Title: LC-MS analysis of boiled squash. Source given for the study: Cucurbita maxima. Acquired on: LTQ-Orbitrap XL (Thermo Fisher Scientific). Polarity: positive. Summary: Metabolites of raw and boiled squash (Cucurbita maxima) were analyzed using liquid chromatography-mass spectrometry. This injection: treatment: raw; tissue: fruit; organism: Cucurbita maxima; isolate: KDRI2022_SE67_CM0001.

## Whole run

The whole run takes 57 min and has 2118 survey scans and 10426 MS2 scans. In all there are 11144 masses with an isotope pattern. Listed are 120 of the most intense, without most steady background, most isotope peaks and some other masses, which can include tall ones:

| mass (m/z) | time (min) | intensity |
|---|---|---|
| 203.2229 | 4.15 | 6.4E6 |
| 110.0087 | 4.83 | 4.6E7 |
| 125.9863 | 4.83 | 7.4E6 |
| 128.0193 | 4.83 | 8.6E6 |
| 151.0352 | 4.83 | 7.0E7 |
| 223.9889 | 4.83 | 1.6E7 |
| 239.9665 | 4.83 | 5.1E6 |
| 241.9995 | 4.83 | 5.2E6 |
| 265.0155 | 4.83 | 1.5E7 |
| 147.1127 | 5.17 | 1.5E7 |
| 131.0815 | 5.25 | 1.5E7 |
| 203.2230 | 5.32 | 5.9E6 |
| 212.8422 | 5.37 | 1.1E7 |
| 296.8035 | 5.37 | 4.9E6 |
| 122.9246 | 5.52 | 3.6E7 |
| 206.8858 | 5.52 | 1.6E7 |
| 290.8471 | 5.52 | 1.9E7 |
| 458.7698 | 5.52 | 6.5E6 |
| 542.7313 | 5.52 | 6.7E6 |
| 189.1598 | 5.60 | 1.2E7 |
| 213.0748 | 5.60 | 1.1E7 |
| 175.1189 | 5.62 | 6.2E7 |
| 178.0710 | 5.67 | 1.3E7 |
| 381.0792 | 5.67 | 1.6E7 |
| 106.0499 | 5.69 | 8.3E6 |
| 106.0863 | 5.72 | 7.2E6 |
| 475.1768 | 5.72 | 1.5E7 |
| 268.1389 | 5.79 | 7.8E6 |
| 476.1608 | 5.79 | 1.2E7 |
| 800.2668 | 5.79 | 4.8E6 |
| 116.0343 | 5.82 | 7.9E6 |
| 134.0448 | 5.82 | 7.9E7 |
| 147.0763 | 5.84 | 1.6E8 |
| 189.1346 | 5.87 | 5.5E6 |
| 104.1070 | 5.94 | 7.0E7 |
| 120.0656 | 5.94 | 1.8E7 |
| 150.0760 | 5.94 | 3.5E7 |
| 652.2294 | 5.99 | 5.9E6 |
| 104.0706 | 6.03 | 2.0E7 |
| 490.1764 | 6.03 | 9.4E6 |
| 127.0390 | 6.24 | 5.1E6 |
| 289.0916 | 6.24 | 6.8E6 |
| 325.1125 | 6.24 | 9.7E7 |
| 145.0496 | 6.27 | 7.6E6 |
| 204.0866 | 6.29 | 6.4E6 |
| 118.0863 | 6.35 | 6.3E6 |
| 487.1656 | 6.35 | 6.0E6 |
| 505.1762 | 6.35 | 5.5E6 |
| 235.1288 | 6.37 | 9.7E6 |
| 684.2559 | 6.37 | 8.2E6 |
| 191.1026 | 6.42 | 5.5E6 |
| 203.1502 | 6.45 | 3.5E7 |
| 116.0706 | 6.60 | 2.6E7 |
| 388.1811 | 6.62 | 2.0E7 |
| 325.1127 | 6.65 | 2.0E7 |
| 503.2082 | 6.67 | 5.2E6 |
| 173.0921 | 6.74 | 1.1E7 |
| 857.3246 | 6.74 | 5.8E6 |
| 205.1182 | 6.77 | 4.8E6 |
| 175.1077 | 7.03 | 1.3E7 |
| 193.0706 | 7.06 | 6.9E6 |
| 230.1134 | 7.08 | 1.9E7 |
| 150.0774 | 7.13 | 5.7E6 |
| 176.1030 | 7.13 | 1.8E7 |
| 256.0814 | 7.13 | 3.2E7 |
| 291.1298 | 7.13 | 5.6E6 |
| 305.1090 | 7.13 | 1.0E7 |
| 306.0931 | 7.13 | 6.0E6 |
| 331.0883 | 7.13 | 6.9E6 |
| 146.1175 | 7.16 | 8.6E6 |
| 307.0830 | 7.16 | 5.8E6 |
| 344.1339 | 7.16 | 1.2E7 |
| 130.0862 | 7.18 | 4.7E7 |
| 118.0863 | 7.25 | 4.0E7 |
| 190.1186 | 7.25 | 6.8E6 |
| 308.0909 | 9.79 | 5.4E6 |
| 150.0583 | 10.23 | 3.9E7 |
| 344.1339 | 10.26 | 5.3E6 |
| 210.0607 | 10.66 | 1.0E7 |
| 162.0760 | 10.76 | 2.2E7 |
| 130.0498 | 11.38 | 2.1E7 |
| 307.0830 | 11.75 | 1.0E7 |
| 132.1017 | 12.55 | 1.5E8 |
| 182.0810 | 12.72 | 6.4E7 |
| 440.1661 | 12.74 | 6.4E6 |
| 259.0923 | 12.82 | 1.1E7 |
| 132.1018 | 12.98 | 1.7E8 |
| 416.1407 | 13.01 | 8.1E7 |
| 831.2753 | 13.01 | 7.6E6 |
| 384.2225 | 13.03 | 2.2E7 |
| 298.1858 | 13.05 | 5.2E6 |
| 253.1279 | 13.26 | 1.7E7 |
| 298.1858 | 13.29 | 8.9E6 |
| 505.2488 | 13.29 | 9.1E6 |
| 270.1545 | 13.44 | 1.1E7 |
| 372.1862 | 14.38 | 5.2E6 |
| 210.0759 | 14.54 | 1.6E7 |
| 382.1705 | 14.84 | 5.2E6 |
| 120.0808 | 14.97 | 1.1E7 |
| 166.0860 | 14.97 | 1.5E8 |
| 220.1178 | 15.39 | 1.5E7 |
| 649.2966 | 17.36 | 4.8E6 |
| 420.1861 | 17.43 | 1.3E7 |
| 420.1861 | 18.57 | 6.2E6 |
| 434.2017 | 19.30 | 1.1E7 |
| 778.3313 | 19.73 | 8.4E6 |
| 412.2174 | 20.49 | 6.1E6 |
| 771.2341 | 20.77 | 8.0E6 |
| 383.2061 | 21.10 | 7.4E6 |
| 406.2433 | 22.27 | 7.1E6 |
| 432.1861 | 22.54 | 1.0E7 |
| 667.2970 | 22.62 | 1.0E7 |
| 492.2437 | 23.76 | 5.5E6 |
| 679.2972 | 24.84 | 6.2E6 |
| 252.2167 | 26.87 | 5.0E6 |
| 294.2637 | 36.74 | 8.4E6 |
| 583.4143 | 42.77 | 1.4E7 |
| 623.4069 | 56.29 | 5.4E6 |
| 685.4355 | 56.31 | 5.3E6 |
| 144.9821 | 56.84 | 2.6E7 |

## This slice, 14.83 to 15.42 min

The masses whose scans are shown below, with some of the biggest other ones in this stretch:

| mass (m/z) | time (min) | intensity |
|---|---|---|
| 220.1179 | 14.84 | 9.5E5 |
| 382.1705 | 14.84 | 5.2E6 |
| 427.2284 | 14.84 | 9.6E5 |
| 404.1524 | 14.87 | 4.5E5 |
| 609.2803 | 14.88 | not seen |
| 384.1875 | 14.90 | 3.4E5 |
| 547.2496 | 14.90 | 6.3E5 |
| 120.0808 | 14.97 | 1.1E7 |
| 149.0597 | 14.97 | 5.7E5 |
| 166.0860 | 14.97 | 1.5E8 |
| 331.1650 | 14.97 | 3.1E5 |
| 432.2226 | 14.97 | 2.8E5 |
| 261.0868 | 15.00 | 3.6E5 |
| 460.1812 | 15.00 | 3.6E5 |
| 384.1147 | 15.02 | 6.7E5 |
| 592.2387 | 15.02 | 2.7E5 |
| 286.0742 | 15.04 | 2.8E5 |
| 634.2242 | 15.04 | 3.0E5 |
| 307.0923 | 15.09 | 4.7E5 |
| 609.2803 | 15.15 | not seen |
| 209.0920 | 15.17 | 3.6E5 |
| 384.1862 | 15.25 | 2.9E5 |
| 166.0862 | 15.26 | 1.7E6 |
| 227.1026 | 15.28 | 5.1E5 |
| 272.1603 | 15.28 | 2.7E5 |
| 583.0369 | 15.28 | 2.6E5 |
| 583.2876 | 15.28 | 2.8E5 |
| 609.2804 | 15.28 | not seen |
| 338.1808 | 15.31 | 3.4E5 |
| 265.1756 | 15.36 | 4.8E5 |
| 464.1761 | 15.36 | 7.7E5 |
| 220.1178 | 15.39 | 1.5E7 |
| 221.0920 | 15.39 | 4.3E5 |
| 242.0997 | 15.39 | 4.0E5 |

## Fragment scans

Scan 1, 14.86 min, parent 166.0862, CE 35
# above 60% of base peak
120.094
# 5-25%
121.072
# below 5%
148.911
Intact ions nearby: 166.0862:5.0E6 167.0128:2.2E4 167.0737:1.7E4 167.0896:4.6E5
Composition C9H12NO2+; not identified further. This scan alone may not settle the call.

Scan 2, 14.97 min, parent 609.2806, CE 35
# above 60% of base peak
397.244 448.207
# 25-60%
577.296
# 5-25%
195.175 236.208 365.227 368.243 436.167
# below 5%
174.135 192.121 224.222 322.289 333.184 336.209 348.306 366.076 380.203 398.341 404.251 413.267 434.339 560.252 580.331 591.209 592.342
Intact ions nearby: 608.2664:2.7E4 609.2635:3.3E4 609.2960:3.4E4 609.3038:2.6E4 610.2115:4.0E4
Tentative composition C33H41N2O9+. This scan alone may not settle the call.
Peaks:
195.175: C13H23O+
368.243: C20H34NO5+

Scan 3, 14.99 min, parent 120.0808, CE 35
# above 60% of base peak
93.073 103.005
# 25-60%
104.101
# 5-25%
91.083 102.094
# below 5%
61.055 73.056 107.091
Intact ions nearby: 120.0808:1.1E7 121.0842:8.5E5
Tentative composition C8H10N+. Possibly formed in the source. Much of the strong signal is not assigned to this ion.

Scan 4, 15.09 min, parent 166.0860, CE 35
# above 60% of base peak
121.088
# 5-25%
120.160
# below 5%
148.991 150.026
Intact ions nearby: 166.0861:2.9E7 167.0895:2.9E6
Composition C9H12NO2+; not identified further.

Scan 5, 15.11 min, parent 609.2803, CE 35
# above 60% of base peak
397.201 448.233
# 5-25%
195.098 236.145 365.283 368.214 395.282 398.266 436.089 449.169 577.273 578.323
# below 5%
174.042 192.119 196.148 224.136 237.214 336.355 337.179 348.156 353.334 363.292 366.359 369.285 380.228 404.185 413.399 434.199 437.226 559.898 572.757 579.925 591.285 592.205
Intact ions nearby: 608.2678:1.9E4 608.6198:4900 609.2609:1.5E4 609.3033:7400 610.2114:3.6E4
[M+H]+ of C33H40N2O9; probably Reserpine, COC(=O)C1C2CC3c4[nH]c5cc(OC)ccc5c4CCN3CC2CC(OC(=O)c2cc(OC)c(OC)c(OC)c2)C1OC or a near isomer. This scan alone may not settle the call.
Ranked candidates for C33H40N2O9 [M+H]+:
Reserpine, COC(=O)C1C2CC3c4[nH]c5cc(OC)ccc5c4CCN3CC2CC(OC(=O)c2cc(OC)c(OC)c(OC)c2)C1OC 0.40
Methoserpidine, COC(=O)C1C2CC3c4[nH]c5ccc(OC)cc5c4CCN3CC2CC(OC(=O)c2cc(OC)c(OC)c(OC)c2)C1OC 0.16
other 0.44
Peaks:
195.098: C6H15N2O5+
236.145: C17H18N+
397.201: C24H29O5+
448.233: C24H34NO7+
449.169: C25H25N2O6+

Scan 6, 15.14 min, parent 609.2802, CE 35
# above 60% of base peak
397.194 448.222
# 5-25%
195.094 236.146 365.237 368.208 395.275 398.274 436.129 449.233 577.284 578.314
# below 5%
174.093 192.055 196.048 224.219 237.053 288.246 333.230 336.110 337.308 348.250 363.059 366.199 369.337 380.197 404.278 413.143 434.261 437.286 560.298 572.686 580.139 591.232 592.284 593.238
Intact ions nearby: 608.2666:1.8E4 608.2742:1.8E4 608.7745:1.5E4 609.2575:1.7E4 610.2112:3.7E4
Tentatively Reserpine, COC(=O)C1C2CC3c4[nH]c5cc(OC)ccc5c4CCN3CC2CC(OC(=O)c2cc(OC)c(OC)c(OC)c2)C1OC (C33H40N2O9, [M+H]+). This scan alone may not settle the call.
Ranked candidates for C33H40N2O9 [M+H]+:
Reserpine, COC(=O)C1C2CC3c4[nH]c5cc(OC)ccc5c4CCN3CC2CC(OC(=O)c2cc(OC)c(OC)c(OC)c2)C1OC 0.51
Methoserpidine, COC(=O)C1C2CC3c4[nH]c5ccc(OC)cc5c4CCN3CC2CC(OC(=O)c2cc(OC)c(OC)c(OC)c2)C1OC 0.09
other 0.40
Peaks:
368.208: C19H30NO6+
395.275: C30H35+
449.233: C28H33O5+

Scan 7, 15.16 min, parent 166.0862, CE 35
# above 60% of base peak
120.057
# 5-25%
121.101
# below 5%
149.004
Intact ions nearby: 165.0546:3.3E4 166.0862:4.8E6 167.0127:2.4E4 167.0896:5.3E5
Tentative composition C9H12NO2+. This scan alone may not settle the call.
Ranked candidates for C9H11NO2 [M+H]+:
1-(4-methoxyphenyl)-N-methylmethanimine oxide, COc1ccc(C=[N+](C)[O-])cc1 0.15
1-methoxy-2-methyl-4-(nitrosomethyl)benzene, COc1ccc(CN=O)cc1C 0.04
other 0.81

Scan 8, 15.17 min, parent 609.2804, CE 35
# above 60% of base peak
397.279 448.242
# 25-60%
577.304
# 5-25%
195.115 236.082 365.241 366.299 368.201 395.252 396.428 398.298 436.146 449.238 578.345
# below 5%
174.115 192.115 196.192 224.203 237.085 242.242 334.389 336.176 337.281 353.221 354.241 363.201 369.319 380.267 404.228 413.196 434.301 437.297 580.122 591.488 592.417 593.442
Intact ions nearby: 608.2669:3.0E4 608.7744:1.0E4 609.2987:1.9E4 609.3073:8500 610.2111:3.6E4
Tentative composition C33H41N2O9+. This scan alone may not settle the call.
Peaks:
195.115: C15H15+
368.201: C26H26NO+
395.252: C21H35N2O5+

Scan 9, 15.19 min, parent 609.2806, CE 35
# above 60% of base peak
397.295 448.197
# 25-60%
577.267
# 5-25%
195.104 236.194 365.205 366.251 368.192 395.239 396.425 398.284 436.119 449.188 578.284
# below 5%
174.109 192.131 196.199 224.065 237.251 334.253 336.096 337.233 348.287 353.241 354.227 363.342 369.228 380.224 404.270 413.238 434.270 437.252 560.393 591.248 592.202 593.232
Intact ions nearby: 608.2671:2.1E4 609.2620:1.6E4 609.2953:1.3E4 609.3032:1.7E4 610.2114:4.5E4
Tentatively Reserpine, COC(=O)C1C2CC3c4[nH]c5cc(OC)ccc5c4CCN3CC2CC(OC(=O)c2cc(OC)c(OC)c(OC)c2)C1OC (C33H40N2O9, [M+H]+). This scan alone may not settle the call.
Ranked candidates for C33H40N2O9 [M+H]+:
Reserpine, COC(=O)C1C2CC3c4[nH]c5cc(OC)ccc5c4CCN3CC2CC(OC(=O)c2cc(OC)c(OC)c(OC)c2)C1OC 0.58
Methoserpidine, COC(=O)C1C2CC3c4[nH]c5ccc(OC)cc5c4CCN3CC2CC(OC(=O)c2cc(OC)c(OC)c(OC)c2)C1OC 0.05
other 0.37
Peaks:
365.205: C19H29N2O5+
368.192: C15H30NO9+
398.284: C29H36N+
448.197: C23H30NO8+
449.188: C22H29N2O8+

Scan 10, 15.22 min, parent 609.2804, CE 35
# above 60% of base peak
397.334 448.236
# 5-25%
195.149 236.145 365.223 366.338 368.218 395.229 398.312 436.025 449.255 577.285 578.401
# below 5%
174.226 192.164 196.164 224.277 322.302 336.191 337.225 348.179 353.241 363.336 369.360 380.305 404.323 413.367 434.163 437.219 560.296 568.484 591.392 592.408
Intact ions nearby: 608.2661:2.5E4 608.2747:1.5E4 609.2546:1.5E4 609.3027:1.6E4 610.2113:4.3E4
Tentative composition C33H41N2O9+. This scan alone may not settle the call.

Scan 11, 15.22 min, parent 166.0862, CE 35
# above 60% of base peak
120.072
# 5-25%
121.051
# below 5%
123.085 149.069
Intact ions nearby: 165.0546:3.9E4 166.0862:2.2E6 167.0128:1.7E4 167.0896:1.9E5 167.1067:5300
Tentative composition C9H12NO2+. This scan alone may not settle the call. Much of the strong signal is not assigned to this ion.

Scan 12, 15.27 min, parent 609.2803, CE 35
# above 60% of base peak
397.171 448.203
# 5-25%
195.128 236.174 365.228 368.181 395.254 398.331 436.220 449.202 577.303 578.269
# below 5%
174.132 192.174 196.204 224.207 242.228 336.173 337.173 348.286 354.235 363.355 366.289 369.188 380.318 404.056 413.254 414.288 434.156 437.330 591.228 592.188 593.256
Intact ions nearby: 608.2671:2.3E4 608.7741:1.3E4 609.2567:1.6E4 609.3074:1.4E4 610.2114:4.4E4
Tentatively Reserpine, COC(=O)C1C2CC3c4[nH]c5cc(OC)ccc5c4CCN3CC2CC(OC(=O)c2cc(OC)c(OC)c(OC)c2)C1OC (C33H40N2O9, [M+H]+). This scan alone may not settle the call.
Ranked candidates for C33H40N2O9 [M+H]+:
Reserpine, COC(=O)C1C2CC3c4[nH]c5cc(OC)ccc5c4CCN3CC2CC(OC(=O)c2cc(OC)c(OC)c(OC)c2)C1OC 0.52
Methoserpidine, COC(=O)C1C2CC3c4[nH]c5ccc(OC)cc5c4CCN3CC2CC(OC(=O)c2cc(OC)c(OC)c(OC)c2)C1OC 0.20
COC(=O)C1=C(OC)C(OC(=O)c2cc(OC)c(OC)c(OC)c2)CC2CN3CCC4c5ccc(OC)cc5NC4C3CC12 0.04
other 0.24
Peaks:
395.254: C21H35N2O5+

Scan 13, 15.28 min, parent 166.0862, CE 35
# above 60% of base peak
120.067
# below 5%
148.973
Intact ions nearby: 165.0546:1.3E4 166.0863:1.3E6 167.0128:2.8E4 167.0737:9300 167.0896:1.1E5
Tentative composition C9H12NO2+. This scan alone may not settle the call. Much of the strong signal is not assigned to this ion.

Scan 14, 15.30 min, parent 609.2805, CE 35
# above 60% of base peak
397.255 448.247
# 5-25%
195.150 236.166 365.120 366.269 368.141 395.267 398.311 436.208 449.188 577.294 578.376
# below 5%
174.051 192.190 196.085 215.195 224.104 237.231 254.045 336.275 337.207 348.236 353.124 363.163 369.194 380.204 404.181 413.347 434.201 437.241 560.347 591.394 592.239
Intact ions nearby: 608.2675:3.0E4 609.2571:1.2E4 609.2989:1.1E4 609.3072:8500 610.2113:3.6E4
Tentative composition C33H41N2O9+. This scan alone may not settle the call.
Ranked candidates for C33H40N2O9 [M+H]+:
Reserpine, COC(=O)C1C2CC3c4[nH]c5cc(OC)ccc5c4CCN3CC2CC(OC(=O)c2cc(OC)c(OC)c(OC)c2)C1OC 0.07
Methoserpidine, COC(=O)C1C2CC3c4[nH]c5ccc(OC)cc5c4CCN3CC2CC(OC(=O)c2cc(OC)c(OC)c(OC)c2)C1OC 0.03
other 0.90
Peaks:
195.150: C11H19N2O+
236.166: C14H22NO2+
365.120: C18H21O8+
395.267: C25H35N2O2+
448.247: C28H34NO4+
449.188: C22H29N2O8+

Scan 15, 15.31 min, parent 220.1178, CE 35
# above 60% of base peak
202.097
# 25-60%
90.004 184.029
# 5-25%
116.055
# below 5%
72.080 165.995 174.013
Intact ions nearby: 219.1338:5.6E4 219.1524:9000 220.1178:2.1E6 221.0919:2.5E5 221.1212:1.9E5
Tentative composition C9H18NO5+. This scan alone may not settle the call. Much of the strong signal is not assigned to this ion.

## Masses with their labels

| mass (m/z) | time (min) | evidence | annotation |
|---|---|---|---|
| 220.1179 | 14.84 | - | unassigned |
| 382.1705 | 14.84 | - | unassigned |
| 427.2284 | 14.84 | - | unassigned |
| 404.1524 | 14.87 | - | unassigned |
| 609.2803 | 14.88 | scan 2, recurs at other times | tentatively C33H41N2O9+ (not in the survey scan, so doubtful) (perhaps background, or a peak's tail) |
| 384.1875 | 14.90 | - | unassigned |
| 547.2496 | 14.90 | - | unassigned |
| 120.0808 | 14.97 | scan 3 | tentatively C8H10N+ (the spectrum may be mixed) |
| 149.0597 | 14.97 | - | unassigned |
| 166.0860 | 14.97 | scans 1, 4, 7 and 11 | probably C9H12NO2+ |
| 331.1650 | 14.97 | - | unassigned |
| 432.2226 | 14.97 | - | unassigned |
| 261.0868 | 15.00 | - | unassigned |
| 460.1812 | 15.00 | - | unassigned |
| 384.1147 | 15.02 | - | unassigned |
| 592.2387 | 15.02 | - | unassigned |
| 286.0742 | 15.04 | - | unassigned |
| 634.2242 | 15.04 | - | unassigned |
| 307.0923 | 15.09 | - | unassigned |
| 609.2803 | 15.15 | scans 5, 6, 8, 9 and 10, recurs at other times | likely Reserpine or an isomer, C33H40N2O9 [M+H]+, often an added standard (not in the survey scan, so doubtful) (perhaps background, or a peak's tail) |
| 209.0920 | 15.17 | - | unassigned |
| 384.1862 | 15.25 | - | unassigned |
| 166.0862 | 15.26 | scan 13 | tentatively C9H12NO2+ (the spectrum may be mixed) |
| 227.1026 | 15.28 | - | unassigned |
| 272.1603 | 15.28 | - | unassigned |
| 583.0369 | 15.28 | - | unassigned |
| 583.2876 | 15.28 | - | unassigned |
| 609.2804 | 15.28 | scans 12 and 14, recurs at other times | tentatively Reserpine, C33H40N2O9 [M+H]+, often an added standard (not in the survey scan, so doubtful) (perhaps background, or a peak's tail) |
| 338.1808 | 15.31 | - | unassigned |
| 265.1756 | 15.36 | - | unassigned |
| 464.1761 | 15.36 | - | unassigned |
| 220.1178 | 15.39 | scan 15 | tentatively C9H18NO5+ (the spectrum may be mixed) |
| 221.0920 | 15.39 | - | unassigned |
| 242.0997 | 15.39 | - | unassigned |